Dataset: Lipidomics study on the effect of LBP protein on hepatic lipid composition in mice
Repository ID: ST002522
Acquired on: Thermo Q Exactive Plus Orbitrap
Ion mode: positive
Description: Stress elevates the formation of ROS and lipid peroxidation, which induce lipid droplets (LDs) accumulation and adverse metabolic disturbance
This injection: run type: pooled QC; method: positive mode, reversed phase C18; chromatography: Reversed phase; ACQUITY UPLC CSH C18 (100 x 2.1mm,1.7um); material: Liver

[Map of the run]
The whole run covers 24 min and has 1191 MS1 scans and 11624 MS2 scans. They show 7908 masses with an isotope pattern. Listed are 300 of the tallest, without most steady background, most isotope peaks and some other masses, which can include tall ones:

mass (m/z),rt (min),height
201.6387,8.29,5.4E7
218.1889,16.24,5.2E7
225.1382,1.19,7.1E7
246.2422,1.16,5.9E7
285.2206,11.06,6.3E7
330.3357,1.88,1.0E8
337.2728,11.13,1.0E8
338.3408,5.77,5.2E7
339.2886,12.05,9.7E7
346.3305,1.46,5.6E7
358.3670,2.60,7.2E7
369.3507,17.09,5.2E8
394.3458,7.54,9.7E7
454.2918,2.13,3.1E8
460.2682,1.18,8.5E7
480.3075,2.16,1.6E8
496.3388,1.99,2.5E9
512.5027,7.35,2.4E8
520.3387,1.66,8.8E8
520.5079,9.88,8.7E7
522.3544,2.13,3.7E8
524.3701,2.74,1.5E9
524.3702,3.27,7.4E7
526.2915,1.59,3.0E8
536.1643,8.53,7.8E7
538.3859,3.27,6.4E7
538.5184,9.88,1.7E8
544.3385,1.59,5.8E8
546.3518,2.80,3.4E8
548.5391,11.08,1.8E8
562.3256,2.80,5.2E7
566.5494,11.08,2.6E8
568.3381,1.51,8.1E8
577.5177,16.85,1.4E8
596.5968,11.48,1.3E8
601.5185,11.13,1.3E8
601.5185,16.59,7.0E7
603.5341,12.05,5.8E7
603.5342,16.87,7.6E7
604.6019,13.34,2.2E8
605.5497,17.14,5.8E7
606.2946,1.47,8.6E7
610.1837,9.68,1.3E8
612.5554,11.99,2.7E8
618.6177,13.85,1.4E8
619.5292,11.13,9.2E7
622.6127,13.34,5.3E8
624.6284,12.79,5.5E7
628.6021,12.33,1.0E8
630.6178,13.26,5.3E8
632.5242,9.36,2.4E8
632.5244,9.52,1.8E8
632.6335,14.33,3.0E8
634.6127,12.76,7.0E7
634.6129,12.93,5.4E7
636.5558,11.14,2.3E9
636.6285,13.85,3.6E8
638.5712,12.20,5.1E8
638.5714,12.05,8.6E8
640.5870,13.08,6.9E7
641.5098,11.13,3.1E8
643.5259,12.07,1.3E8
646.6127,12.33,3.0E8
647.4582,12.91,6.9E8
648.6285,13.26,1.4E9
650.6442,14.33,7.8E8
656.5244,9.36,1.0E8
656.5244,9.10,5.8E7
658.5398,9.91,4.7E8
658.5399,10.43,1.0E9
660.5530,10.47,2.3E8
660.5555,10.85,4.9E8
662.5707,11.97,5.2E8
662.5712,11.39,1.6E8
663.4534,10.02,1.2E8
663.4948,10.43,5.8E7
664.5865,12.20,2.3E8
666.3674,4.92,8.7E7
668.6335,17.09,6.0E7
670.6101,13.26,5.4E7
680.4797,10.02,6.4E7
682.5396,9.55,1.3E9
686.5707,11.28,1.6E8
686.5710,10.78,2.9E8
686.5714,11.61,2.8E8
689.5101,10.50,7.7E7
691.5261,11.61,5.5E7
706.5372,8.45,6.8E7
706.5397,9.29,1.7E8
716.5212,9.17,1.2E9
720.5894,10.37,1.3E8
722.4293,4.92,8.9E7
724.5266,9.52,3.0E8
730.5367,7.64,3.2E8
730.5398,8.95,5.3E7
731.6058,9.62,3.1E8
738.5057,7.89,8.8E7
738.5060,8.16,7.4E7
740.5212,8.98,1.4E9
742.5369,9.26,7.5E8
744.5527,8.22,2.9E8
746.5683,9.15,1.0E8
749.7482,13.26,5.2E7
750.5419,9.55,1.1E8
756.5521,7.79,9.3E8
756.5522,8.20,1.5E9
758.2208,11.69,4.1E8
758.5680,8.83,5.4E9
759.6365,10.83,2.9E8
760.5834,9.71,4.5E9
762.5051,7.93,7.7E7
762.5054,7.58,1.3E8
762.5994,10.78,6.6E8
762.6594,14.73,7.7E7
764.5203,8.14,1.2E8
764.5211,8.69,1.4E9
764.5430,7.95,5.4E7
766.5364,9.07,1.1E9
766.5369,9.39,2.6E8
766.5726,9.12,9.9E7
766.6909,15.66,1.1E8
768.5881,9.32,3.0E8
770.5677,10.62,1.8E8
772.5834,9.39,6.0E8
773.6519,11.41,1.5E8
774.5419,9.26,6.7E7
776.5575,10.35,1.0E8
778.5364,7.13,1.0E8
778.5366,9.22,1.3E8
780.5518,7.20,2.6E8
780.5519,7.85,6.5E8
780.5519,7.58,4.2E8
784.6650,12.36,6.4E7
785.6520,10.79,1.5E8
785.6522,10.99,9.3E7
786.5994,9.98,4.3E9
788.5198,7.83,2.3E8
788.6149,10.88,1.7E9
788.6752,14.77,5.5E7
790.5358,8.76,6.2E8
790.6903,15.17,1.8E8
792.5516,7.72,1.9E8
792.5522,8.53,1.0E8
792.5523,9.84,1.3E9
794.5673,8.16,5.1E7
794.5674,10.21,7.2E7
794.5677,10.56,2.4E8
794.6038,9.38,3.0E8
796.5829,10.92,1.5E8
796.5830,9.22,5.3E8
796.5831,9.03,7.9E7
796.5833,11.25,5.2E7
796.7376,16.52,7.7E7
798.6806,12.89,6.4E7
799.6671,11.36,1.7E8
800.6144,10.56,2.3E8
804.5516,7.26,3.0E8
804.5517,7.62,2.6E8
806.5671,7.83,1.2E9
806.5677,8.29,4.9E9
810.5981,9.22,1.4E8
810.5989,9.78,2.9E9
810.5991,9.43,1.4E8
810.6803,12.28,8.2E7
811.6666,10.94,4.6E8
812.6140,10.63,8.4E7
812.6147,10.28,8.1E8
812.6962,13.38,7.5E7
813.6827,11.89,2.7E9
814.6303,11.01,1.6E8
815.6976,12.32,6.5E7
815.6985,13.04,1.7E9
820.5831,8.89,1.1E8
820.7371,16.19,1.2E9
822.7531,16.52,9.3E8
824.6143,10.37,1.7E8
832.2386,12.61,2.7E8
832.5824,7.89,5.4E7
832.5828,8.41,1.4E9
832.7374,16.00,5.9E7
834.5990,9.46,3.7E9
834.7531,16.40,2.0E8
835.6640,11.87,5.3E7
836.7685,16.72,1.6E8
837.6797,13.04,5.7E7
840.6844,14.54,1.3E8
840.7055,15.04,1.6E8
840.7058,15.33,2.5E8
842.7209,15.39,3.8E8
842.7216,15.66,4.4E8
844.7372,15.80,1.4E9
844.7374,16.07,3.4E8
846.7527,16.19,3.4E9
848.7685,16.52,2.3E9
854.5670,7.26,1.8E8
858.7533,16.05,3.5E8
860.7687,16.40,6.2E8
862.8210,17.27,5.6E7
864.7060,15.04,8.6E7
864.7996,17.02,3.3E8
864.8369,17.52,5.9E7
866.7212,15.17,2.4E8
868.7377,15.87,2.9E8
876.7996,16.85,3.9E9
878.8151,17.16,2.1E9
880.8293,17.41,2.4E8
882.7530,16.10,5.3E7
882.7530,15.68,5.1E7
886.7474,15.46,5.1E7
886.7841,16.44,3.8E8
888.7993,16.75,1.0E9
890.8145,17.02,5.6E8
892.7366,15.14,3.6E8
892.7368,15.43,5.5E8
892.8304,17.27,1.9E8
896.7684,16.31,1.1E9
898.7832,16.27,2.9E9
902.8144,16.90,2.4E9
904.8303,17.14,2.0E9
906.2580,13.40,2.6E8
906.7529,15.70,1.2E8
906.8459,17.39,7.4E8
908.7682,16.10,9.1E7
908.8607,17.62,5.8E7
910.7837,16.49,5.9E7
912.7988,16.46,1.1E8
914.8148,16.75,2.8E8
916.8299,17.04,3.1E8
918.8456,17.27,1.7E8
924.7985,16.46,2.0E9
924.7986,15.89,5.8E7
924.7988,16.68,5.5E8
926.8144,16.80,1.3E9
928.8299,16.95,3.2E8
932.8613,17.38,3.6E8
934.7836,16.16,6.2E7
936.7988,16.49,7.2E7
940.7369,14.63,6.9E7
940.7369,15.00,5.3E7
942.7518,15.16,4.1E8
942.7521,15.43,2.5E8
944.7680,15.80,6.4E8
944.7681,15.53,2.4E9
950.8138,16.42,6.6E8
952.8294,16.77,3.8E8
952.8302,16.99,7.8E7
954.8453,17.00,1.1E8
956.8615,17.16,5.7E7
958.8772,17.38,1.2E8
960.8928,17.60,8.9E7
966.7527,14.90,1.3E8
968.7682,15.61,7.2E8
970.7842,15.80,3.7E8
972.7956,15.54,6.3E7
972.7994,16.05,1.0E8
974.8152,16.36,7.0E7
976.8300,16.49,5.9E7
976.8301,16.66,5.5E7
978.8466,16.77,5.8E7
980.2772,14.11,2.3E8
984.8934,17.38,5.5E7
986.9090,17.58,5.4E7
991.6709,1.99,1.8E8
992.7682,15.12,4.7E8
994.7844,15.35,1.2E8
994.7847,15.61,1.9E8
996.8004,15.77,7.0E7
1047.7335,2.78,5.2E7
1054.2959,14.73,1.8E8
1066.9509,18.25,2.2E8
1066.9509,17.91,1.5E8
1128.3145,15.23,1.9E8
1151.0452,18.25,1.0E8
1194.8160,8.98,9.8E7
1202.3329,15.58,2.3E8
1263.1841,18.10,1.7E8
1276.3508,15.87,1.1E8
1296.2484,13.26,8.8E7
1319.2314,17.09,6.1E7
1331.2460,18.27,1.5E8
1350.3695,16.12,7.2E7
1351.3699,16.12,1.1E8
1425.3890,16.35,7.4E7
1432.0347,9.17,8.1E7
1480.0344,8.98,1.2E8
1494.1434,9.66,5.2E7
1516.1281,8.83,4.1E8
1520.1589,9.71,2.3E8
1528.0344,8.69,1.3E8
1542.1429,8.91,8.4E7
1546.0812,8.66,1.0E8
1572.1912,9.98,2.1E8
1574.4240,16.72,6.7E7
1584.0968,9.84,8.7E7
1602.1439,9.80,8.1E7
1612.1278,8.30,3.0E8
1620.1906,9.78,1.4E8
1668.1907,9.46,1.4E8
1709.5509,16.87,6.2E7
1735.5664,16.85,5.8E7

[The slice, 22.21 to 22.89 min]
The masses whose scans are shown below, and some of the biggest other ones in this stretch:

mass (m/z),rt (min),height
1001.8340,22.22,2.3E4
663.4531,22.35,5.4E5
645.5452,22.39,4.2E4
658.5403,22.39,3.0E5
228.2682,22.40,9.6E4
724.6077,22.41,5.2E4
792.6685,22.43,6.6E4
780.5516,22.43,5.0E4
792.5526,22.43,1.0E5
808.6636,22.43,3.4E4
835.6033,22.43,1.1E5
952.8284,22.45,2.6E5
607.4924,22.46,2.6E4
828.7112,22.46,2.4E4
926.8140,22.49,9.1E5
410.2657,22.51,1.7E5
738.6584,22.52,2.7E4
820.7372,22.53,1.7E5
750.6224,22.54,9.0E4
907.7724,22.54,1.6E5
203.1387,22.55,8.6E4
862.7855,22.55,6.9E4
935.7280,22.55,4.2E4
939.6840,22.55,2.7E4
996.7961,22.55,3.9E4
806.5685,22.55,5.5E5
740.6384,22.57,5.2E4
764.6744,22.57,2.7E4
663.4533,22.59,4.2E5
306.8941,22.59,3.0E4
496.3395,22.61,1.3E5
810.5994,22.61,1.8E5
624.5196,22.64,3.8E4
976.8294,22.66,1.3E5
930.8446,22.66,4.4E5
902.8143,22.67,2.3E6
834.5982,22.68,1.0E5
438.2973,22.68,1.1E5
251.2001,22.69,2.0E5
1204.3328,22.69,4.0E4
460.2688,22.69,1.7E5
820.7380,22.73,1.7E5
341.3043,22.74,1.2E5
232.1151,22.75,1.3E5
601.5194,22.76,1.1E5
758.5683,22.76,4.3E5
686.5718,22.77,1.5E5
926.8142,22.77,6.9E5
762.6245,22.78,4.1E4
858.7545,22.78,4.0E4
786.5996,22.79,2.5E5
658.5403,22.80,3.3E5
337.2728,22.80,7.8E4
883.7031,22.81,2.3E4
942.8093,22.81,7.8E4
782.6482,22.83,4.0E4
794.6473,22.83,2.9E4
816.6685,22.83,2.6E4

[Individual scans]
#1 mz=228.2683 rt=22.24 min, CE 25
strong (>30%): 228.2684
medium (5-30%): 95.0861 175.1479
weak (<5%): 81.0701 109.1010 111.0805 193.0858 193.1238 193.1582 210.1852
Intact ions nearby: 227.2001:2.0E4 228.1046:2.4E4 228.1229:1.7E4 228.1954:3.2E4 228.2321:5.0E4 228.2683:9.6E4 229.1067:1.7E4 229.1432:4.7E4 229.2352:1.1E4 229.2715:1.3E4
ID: Ion formula probably C15H34N+. This spectrum alone may not be enough to confirm it. The spectrum may be mixed.

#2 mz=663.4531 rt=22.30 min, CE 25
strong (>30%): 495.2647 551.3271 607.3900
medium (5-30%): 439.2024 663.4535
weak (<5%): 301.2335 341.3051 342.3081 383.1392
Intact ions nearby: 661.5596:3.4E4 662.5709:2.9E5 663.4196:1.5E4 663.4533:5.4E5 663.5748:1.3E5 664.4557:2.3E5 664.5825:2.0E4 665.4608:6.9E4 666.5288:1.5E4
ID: Ion formula C42H64O4P+; adduct and structure open.

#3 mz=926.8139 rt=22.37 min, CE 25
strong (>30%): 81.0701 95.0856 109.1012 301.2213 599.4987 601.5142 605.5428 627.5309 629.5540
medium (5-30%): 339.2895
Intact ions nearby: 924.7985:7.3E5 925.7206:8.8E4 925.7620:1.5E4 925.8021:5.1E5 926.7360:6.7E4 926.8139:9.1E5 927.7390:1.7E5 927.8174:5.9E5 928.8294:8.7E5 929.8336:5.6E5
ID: Ion formula C59H108NO6+; adduct and structure open.

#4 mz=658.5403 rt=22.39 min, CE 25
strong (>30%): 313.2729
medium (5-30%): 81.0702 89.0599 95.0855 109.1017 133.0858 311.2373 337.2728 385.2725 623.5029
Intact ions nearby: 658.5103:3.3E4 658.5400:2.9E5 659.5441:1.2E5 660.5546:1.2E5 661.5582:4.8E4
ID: Level 3: DG 16:0_22:6 | C41H68O5 | [M+NH4]+. Double-bond positions are not determined.
Peak assignments: 623.5029 C41H67O4+ | 311.2373 C22H31O+ | 109.1017 C8H13+ | 95.0855 C7H11+ | 81.0702 C6H9+

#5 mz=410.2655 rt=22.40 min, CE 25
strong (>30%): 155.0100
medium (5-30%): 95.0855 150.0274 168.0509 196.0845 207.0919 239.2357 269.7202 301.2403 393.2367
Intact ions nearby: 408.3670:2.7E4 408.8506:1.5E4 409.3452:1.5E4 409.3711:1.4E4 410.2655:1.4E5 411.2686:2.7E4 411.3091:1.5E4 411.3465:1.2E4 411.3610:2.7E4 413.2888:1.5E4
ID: Likely formula C19H37O6P ([M+NH4]+, ion C19H41NO6P+). A better scan would help confirm this.
Chance of each structure for C19H37O6P [M+NH4]+: CPA(16:0/0:0), CCCCCCCCCCCCCCCC(=O)OCC1COP(=O)(O)O1 (33%) | not listed (67%)
Peak assignments: 155.0100 C3H8O5P+ | 95.0855 C7H11+

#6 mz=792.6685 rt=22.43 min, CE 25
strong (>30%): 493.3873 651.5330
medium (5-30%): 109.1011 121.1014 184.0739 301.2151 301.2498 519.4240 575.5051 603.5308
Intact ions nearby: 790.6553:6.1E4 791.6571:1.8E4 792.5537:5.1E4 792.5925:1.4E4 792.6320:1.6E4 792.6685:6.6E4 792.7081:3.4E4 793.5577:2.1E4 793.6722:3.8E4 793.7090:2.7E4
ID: Ion formula probably C48H90NO7+. This spectrum alone may not be enough to confirm it. The spectrum may be mixed.

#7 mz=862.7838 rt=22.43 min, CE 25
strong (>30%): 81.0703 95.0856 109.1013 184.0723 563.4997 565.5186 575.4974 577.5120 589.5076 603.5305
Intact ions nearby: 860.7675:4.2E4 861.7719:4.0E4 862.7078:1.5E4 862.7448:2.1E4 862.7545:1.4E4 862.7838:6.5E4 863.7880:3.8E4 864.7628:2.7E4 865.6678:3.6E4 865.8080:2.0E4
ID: Fragments with one fitting formula: 109.1013 C8H13+, 95.0856 C7H11+, 81.0703 C6H9+.

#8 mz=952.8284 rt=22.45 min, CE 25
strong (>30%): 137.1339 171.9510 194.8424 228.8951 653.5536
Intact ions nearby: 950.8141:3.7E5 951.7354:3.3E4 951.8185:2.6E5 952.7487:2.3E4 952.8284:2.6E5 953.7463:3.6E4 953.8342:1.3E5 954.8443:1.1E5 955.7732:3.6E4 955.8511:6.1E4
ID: Ion formula probably C61H110NO6+.

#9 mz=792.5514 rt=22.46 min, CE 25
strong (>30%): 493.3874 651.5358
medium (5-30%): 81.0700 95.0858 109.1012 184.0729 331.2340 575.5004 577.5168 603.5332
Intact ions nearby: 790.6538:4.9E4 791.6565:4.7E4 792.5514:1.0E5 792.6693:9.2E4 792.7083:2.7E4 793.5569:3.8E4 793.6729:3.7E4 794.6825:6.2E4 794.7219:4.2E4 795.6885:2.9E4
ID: Ion formula C45H79NO8P+; adduct and structure open.
Peak assignments: 651.5358 C43H71O4+ | 184.0729 C5H15NO4P+ | 109.1012 C8H13+ | 95.0858 C7H11+ | 81.0700 C6H9+

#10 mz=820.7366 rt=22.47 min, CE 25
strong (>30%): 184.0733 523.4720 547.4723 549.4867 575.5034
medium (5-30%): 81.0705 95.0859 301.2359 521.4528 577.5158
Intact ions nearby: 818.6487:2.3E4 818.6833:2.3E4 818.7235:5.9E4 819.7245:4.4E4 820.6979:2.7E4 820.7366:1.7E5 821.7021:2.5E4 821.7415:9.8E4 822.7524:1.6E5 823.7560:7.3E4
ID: triacylglycerol; TG 48:2; C51H94O6; [M+NH4]+.
Peak assignments: 575.5034 C37H67O4+ | 549.4867 C35H65O4+ | 547.4723 C35H63O4+ | 523.4720 C33H63O4+ | 95.0859 C7H11+ | 81.0705 C6H9+

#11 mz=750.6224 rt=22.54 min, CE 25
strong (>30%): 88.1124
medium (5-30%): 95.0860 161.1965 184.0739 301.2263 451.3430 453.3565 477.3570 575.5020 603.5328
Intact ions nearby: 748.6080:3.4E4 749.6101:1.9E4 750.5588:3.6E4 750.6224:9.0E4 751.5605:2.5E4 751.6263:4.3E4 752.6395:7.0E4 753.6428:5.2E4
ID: Ion formula probably C45H84NO7+.
Peak assignments: 477.3570 C29H49O5+ | 453.3565 C27H49O5+ | 451.3430 C27H47O5+ | 95.0860 C7H11+

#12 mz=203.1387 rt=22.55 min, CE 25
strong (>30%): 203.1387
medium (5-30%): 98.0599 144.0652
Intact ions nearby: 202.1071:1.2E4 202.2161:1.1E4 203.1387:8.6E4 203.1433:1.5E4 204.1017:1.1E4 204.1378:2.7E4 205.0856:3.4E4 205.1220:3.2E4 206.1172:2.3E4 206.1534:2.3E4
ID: Likely formula C9H18N2O3 ([M+H]+, ion C9H19N2O3+).
Peak assignments: 203.1387 C9H19N2O3+ precursor | 144.0652 C6H10NO3+ | 98.0599 C5H8NO+

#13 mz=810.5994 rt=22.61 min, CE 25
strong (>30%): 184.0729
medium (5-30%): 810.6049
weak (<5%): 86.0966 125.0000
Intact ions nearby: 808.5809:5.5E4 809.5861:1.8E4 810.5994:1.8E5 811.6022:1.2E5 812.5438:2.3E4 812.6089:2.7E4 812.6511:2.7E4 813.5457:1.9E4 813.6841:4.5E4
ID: Likely formula C46H84NO8P ([M+H]+, ion C46H85NO8P+).
Peak assignments: 810.6049 C46H85NO8P+ precursor | 184.0729 C5H15NO4P+ | 86.0966 C5H12N+

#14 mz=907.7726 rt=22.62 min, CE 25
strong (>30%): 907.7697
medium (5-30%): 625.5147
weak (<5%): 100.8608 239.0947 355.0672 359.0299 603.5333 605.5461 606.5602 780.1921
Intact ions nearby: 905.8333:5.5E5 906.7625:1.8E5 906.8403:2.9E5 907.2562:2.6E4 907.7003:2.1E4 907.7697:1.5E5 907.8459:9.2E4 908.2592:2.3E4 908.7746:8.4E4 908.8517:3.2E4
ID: Ion formula probably C57H104NaO6+. Another ion of the same compound would help confirm this.

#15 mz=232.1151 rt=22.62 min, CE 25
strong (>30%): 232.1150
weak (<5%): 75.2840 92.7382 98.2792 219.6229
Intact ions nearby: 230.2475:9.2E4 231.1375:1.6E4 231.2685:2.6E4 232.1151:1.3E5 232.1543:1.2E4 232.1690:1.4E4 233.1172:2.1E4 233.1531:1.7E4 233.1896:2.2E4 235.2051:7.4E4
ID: Ion formula probably C8H19NNaO5+. Another ion of the same compound would help confirm this.

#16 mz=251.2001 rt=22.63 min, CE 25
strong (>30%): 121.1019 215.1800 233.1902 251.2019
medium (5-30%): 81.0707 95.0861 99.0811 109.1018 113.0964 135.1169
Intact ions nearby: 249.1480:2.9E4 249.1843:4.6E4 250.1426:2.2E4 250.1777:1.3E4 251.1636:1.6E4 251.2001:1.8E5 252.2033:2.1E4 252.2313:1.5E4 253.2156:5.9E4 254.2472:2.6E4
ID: Ion formula C16H27O2+; adduct and structure open.
Peak assignments: 251.2019 C16H27O2+ precursor | 233.1902 C16H25O+ | 215.1800 C16H23+ | 135.1169 C10H15+ | 121.1019 C9H13+ | 113.0964 C7H13O+ | 109.1018 C8H13+ | 99.0811 C6H11O+ | 95.0861 C7H11+ | 81.0707 C6H9+

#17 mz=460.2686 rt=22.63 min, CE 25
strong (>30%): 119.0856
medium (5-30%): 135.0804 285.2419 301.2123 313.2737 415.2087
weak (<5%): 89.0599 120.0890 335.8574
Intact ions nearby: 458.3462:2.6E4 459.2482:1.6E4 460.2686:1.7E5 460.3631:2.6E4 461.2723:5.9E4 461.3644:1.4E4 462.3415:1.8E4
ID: Ion formula probably C26H38NO6+. A better scan would help confirm this.
Peak assignments: 285.2419 C17H33O3+ | 135.0804 C9H11O+ | 119.0856 C9H11+

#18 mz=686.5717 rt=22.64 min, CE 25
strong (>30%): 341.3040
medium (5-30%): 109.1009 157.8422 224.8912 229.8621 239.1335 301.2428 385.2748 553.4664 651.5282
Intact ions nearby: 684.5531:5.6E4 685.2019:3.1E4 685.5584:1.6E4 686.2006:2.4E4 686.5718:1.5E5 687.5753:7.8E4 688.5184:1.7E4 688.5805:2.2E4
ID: Ion formula C43H76NO5+; adduct and structure open. A better scan would help confirm this.

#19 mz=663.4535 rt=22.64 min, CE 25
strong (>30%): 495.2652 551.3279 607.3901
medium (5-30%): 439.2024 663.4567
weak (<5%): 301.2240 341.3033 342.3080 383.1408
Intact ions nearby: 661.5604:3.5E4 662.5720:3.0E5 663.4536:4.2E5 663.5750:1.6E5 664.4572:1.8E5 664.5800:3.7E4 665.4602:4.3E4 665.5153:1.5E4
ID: [M+H]+ of Tris(2,4-di-tert-butylphenyl)phosphate (C42H63O4P); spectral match. CC(C)(C)c1ccc(OP(=O)(Oc2ccc(C(C)(C)C)cc2C(C)(C)C)Oc2ccc(C(C)(C)C)cc2C(C)(C)C)c(C(C)(C)C)c1.
Peak assignments: 663.4567 C42H64O4P+ precursor | 607.3901 C38H56O4P+ | 551.3279 C34H48O4P+ | 495.2652 C30H40O4P+ | 439.2024 C26H32O4P+ | 383.1408 C22H24O4P+

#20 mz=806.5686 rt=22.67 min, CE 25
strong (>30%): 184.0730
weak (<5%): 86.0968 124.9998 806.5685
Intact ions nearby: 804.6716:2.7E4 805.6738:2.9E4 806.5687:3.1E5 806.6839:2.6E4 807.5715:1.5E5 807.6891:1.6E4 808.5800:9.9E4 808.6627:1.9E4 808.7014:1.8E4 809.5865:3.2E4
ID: Lipid PC 38:6 (C46H80NO8P, [M+H]+); chains and positions are not fixed.
Peak assignments: 806.5685 C46H81NO8P+ precursor | 184.0730 C5H15NO4P+ | 86.0968 C5H12N+

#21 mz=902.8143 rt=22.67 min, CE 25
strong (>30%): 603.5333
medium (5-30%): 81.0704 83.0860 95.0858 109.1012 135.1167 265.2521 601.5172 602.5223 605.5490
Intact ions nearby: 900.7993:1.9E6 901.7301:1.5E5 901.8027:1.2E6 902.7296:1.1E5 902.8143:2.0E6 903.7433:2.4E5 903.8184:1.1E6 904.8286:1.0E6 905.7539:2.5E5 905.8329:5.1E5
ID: Level 3: TG 54:3 | C57H104O6 | [M+NH4]+. Only the total of carbons and double bonds is known.
Peak assignments: 605.5490 C39H73O4+ | 603.5333 C39H71O4+ | 265.2521 C18H33O+ | 135.1167 C10H15+ | 109.1012 C8H13+ | 95.0858 C7H11+ | 83.0860 C6H11+ | 81.0704 C6H9+

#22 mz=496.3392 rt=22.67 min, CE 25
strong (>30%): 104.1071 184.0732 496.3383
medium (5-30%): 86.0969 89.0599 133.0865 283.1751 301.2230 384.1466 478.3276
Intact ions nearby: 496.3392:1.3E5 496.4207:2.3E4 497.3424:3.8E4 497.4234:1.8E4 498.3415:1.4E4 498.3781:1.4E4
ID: lysophosphatidylcholine; LPC 16:0; C24H50NO7P; [M+H]+. The spectrum gives chain length, not branching or attachment site.
Peak assignments: 496.3383 C24H51NO7P+ precursor | 184.0732 C5H15NO4P+ | 104.1071 C5H14NO+ | 86.0969 C5H12N+

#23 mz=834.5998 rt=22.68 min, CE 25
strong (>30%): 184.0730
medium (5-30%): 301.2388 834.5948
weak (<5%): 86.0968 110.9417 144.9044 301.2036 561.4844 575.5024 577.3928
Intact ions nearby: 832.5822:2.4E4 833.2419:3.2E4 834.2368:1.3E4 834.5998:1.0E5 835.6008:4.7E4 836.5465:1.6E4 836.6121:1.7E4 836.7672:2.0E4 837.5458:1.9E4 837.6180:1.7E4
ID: phosphatidylcholine; PC 40:6; C48H84NO8P; [M+H]+.
Peak assignments: 834.5948 C48H85NO8P+ precursor | 301.2388 C17H33O4+ | 184.0730 C5H15NO4P+ | 86.0968 C5H12N+

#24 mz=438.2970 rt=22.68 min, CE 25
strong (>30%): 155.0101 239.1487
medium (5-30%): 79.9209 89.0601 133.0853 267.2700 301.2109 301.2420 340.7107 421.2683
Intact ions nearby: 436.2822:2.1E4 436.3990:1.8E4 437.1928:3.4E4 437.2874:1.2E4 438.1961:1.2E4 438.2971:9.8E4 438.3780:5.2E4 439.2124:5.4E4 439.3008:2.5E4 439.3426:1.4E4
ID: Tentatively the lipid LPE O-16:1 (C21H44NO6P, [M+H]+). This spectrum alone may not be enough to confirm it.
Peak assignments: 301.2420 C20H31NO+• | 267.2700 C18H35O+ | 155.0101 C3H8O5P+

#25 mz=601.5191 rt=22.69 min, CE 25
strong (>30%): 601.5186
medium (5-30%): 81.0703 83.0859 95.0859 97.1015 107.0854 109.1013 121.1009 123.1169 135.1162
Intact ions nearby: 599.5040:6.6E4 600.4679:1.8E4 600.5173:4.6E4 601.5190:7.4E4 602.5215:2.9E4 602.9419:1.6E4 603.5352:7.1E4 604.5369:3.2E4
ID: Likely formula C39H70O5 ([M+H-H2O]+, ion C39H69O4+).
Peak assignments: 601.5186 C39H69O4+ precursor | 135.1162 C10H15+ | 123.1169 C9H15+ | 121.1009 C9H13+ | 109.1013 C8H13+ | 107.0854 C8H11+ | 97.1015 C7H13+ | 95.0859 C7H11+ | 83.0859 C6H11+ | 81.0703 C6H9+

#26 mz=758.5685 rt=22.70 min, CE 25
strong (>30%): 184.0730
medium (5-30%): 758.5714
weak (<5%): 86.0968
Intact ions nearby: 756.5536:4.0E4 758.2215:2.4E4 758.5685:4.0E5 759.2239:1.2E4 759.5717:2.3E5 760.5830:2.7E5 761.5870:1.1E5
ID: Level 3: PC 34:2 | C42H80NO8P | [M+H]+. Only the total of carbons and double bonds is known.
Peak assignments: 758.5714 C42H81NO8P+ precursor | 184.0730 C5H15NO4P+

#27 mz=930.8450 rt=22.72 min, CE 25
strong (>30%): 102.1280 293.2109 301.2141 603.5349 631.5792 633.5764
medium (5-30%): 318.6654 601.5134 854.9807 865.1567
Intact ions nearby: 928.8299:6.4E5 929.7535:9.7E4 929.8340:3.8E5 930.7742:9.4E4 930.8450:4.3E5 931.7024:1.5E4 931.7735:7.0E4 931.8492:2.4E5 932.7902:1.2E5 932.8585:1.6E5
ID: Ion formula C59H112NO6+; adduct and structure open.

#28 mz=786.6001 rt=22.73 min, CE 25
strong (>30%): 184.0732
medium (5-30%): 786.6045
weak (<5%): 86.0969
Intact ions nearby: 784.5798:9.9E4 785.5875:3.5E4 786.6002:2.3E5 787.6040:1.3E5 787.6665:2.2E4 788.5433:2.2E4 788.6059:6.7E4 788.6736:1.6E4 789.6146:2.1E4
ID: Fragments are those of a phosphatidylcholine. Mass fits PC 36:2, C44H84NO8P, as [M+H]+. Sum composition; the individual chains are not resolved.
Peak assignments: 786.6045 C44H85NO8P+ precursor | 184.0732 C5H15NO4P+

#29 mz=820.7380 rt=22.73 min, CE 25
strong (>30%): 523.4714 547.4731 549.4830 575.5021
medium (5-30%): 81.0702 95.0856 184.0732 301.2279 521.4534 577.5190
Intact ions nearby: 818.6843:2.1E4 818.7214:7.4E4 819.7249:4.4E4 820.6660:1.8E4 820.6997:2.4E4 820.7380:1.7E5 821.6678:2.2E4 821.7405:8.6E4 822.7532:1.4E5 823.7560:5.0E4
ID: Level 3: TG 48:2 | C51H94O6 | [M+NH4]+. Sum composition; the individual chains are not resolved.
Peak assignments: 577.5190 C37H69O4+ | 575.5021 C37H67O4+ | 547.4731 C35H63O4+ | 523.4714 C33H63O4+ | 95.0856 C7H11+ | 81.0702 C6H9+

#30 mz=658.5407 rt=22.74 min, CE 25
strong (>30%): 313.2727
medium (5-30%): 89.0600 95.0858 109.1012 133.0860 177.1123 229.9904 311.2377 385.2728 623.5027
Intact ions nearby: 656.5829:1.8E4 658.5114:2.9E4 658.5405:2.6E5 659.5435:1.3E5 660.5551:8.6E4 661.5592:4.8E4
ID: The fragments point to diacylglycerol: DG 16:0_22:6, C41H68O5, [M+NH4]+. Chain lengths come from the fragments; sn-positions and double-bond positions are open.
Peak assignments: 623.5027 C41H67O4+ | 311.2377 C22H31O+ | 109.1012 C8H13+ | 95.0858 C7H11+

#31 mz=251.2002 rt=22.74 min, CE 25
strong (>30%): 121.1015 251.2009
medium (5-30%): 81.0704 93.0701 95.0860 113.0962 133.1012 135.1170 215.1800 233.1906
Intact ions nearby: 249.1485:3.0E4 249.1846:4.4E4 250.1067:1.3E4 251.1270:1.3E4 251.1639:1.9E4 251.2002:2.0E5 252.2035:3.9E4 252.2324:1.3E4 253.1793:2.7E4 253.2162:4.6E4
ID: Ion formula C16H27O2+; adduct and structure open.
Peak assignments: 251.2009 C16H27O2+ precursor | 233.1906 C16H25O+ | 215.1800 C16H23+ | 135.1170 C10H15+ | 133.1012 C10H13+ | 121.1015 C9H13+ | 113.0962 C7H13O+ | 95.0860 C7H11+ | 93.0701 C7H9+ | 81.0704 C6H9+

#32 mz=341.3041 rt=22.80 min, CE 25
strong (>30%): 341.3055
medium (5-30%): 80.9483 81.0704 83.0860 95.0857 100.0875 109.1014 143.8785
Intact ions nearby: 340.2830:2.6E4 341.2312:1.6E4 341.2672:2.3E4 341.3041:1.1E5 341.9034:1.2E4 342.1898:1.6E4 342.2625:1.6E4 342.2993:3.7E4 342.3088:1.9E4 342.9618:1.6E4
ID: Ion formula C21H41O3+; adduct and structure open. Possibly formed in the source.
Peak assignments: 341.3055 C21H41O3+ precursor | 109.1014 C8H13+ | 95.0857 C7H11+ | 83.0860 C6H11+ | 81.0704 C6H9+

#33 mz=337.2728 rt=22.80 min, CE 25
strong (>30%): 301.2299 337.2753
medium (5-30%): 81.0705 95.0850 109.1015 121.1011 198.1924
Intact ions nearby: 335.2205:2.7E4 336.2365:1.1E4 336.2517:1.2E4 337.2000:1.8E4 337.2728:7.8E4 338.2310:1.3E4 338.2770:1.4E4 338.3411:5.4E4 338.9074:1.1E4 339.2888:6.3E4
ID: Ion formula probably C21H37O3+. Possibly formed in the source.
Peak assignments: 337.2753 C21H37O3+ precursor | 121.1011 C9H13+ | 109.1015 C8H13+ | 95.0850 C7H11+ | 81.0705 C6H9+

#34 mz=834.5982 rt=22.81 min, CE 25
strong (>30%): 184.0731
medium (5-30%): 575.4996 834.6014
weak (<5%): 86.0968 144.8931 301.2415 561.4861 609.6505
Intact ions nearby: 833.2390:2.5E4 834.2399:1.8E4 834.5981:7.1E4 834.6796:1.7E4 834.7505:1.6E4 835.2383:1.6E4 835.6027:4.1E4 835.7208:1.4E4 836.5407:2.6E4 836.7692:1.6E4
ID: Fragments are those of a phosphatidylcholine. Mass fits PC 40:6, C48H84NO8P, as [M+H]+.
Peak assignments: 834.6014 C48H85NO8P+ precursor | 184.0731 C5H15NO4P+ | 86.0968 C5H12N+

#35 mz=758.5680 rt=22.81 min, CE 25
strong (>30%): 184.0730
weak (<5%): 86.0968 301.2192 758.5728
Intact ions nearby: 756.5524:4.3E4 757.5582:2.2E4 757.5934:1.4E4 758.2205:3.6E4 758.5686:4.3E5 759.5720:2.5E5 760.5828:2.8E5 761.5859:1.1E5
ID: Fragments are those of a phosphatidylcholine. Mass fits PC 34:2, C42H80NO8P, as [M+H]+. Only the total of carbons and double bonds is known.
Peak assignments: 758.5728 C42H81NO8P+ precursor | 184.0730 C5H15NO4P+

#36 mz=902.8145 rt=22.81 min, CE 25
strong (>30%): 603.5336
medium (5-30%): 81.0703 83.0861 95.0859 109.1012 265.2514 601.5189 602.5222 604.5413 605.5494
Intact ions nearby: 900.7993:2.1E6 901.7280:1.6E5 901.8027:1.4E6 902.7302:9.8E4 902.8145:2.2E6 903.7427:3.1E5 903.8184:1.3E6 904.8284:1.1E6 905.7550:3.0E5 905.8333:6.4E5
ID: Level 3: TG 54:3 | C57H104O6 | [M+NH4]+.
Peak assignments: 605.5494 C39H73O4+ | 603.5336 C39H71O4+ | 601.5189 C39H69O4+ | 109.1012 C8H13+ | 95.0859 C7H11+ | 83.0861 C6H11+ | 81.0703 C6H9+

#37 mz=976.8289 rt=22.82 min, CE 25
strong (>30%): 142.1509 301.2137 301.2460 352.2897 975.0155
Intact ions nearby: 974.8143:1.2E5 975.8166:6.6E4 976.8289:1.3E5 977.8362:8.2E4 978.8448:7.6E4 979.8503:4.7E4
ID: Ion formula probably C63H110NO6+. A better scan would help confirm this.

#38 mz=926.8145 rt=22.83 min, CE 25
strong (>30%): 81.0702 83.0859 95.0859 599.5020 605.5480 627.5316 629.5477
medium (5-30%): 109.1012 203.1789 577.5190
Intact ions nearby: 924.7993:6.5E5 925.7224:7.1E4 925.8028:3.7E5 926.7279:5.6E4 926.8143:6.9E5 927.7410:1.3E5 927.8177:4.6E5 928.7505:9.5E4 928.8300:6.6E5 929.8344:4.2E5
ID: Lipid: TG 56:5 (C59H104O6, [M+NH4]+).
Peak assignments: 577.5190 C37H69O4+ | 109.1012 C8H13+ | 95.0859 C7H11+ | 83.0859 C6H11+ | 81.0702 C6H9+

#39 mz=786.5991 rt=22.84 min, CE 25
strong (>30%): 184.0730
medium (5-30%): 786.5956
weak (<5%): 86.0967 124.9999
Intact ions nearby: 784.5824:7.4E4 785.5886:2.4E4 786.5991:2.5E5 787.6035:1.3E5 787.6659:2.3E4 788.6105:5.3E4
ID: Lipid: PC 36:2 (C44H84NO8P, [M+H]+).
Peak assignments: 786.5956 C44H85NO8P+ precursor | 184.0730 C5H15NO4P+ | 86.0967 C5H12N+

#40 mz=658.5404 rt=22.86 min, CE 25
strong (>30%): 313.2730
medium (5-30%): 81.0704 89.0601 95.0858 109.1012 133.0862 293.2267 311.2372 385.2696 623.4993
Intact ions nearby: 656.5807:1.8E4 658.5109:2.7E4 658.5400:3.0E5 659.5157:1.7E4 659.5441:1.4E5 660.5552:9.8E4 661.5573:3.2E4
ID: Ion formula probably C41H72NO5+.
Peak assignments: 313.2730 C19H37O3+ | 311.2372 C22H31O+ | 293.2267 C22H29+ | 109.1012 C8H13+ | 95.0858 C7H11+ | 81.0704 C6H9+

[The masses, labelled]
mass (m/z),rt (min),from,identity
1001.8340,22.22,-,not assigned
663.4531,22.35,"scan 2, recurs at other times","probably C42H64O4P+ (perhaps background, or a peak's tail)"
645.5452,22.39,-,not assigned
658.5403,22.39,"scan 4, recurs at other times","DG 16:0_22:6, C41H68O5 [M+NH4]+ (perhaps background, or a peak's tail)"
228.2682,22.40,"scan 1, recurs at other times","tentatively C15H34N+ (the spectrum may be mixed) (perhaps background, or a peak's tail)"
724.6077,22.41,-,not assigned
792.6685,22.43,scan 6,tentatively C48H90NO7+ (the spectrum may be mixed)
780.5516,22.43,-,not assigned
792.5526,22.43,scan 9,C45H79NO8P+
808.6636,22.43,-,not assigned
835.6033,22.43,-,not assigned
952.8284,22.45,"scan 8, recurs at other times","tentatively C61H110NO6+ (perhaps background, or a peak's tail)"
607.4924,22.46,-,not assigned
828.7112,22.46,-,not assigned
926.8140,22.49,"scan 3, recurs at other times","probably C59H108NO6+ (perhaps background, or a peak's tail)"
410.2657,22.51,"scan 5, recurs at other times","probably C19H37O6P [M+NH4]+ (perhaps background, or a peak's tail)"
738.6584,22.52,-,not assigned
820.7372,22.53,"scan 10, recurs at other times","TG 48:2, C51H94O6 [M+NH4]+ (perhaps background, or a peak's tail)"
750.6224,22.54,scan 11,tentatively C45H84NO7+
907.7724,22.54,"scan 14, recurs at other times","tentatively C57H104NaO6+ (perhaps background, or a peak's tail)"
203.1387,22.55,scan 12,probably C9H18N2O3 [M+H]+
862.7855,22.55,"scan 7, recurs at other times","not assigned (perhaps background, or a peak's tail)"
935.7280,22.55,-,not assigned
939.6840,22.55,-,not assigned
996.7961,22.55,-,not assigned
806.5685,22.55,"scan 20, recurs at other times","PC 38:6, C46H80NO8P [M+H]+ (perhaps background, or a peak's tail)"
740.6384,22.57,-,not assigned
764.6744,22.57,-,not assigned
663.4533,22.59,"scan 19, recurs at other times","putatively Tris(2,4-di-tert-butylphenyl)phosphate, C42H63O4P [M+H]+, usually a lab contaminant (perhaps background, or a peak's tail)"
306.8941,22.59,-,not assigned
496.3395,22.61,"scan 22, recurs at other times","LPC 16:0, C24H50NO7P [M+H]+ (perhaps background, or a peak's tail)"
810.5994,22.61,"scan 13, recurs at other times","probably C46H84NO8P [M+H]+ (perhaps background, or a peak's tail)"
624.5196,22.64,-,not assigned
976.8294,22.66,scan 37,tentatively C63H110NO6+
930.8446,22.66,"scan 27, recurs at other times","probably C59H112NO6+ (perhaps background, or a peak's tail)"
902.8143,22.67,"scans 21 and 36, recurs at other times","TG 54:3, C57H104O6 [M+NH4]+ (perhaps background, or a peak's tail)"
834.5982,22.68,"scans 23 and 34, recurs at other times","PC 40:6, C48H84NO8P [M+H]+ (perhaps background, or a peak's tail)"
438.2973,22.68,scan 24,"tentatively LPE O-16:1, C21H44NO6P [M+H]+"
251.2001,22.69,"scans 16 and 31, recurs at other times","C16H27O2+ (perhaps background, or a peak's tail)"
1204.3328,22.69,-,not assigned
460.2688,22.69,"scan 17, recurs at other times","tentatively C26H38NO6+ (perhaps background, or a peak's tail)"
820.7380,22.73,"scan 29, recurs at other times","TG 48:2, C51H94O6 [M+NH4]+ (perhaps background, or a peak's tail)"
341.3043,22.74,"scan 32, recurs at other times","C21H41O3+ (perhaps background, or a peak's tail)"
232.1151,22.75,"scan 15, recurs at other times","tentatively C8H19NNaO5+ (perhaps background, or a peak's tail)"
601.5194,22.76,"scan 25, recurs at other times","probably C39H70O5 [M+H-H2O]+ (perhaps background, or a peak's tail)"
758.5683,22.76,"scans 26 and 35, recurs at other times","PC 34:2, C42H80NO8P [M+H]+ (perhaps background, or a peak's tail)"
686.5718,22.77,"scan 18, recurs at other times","probably C43H76NO5+ (perhaps background, or a peak's tail)"
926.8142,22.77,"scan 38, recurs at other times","TG 56:5, C59H104O6 [M+NH4]+ (perhaps background, or a peak's tail)"
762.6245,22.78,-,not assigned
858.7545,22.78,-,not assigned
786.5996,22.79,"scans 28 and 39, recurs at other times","PC 36:2, C44H84NO8P [M+H]+ (perhaps background, or a peak's tail)"
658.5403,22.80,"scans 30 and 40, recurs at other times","DG 16:0_22:6, C41H68O5 [M+NH4]+ (perhaps background, or a peak's tail)"
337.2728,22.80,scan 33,tentatively C21H37O3+
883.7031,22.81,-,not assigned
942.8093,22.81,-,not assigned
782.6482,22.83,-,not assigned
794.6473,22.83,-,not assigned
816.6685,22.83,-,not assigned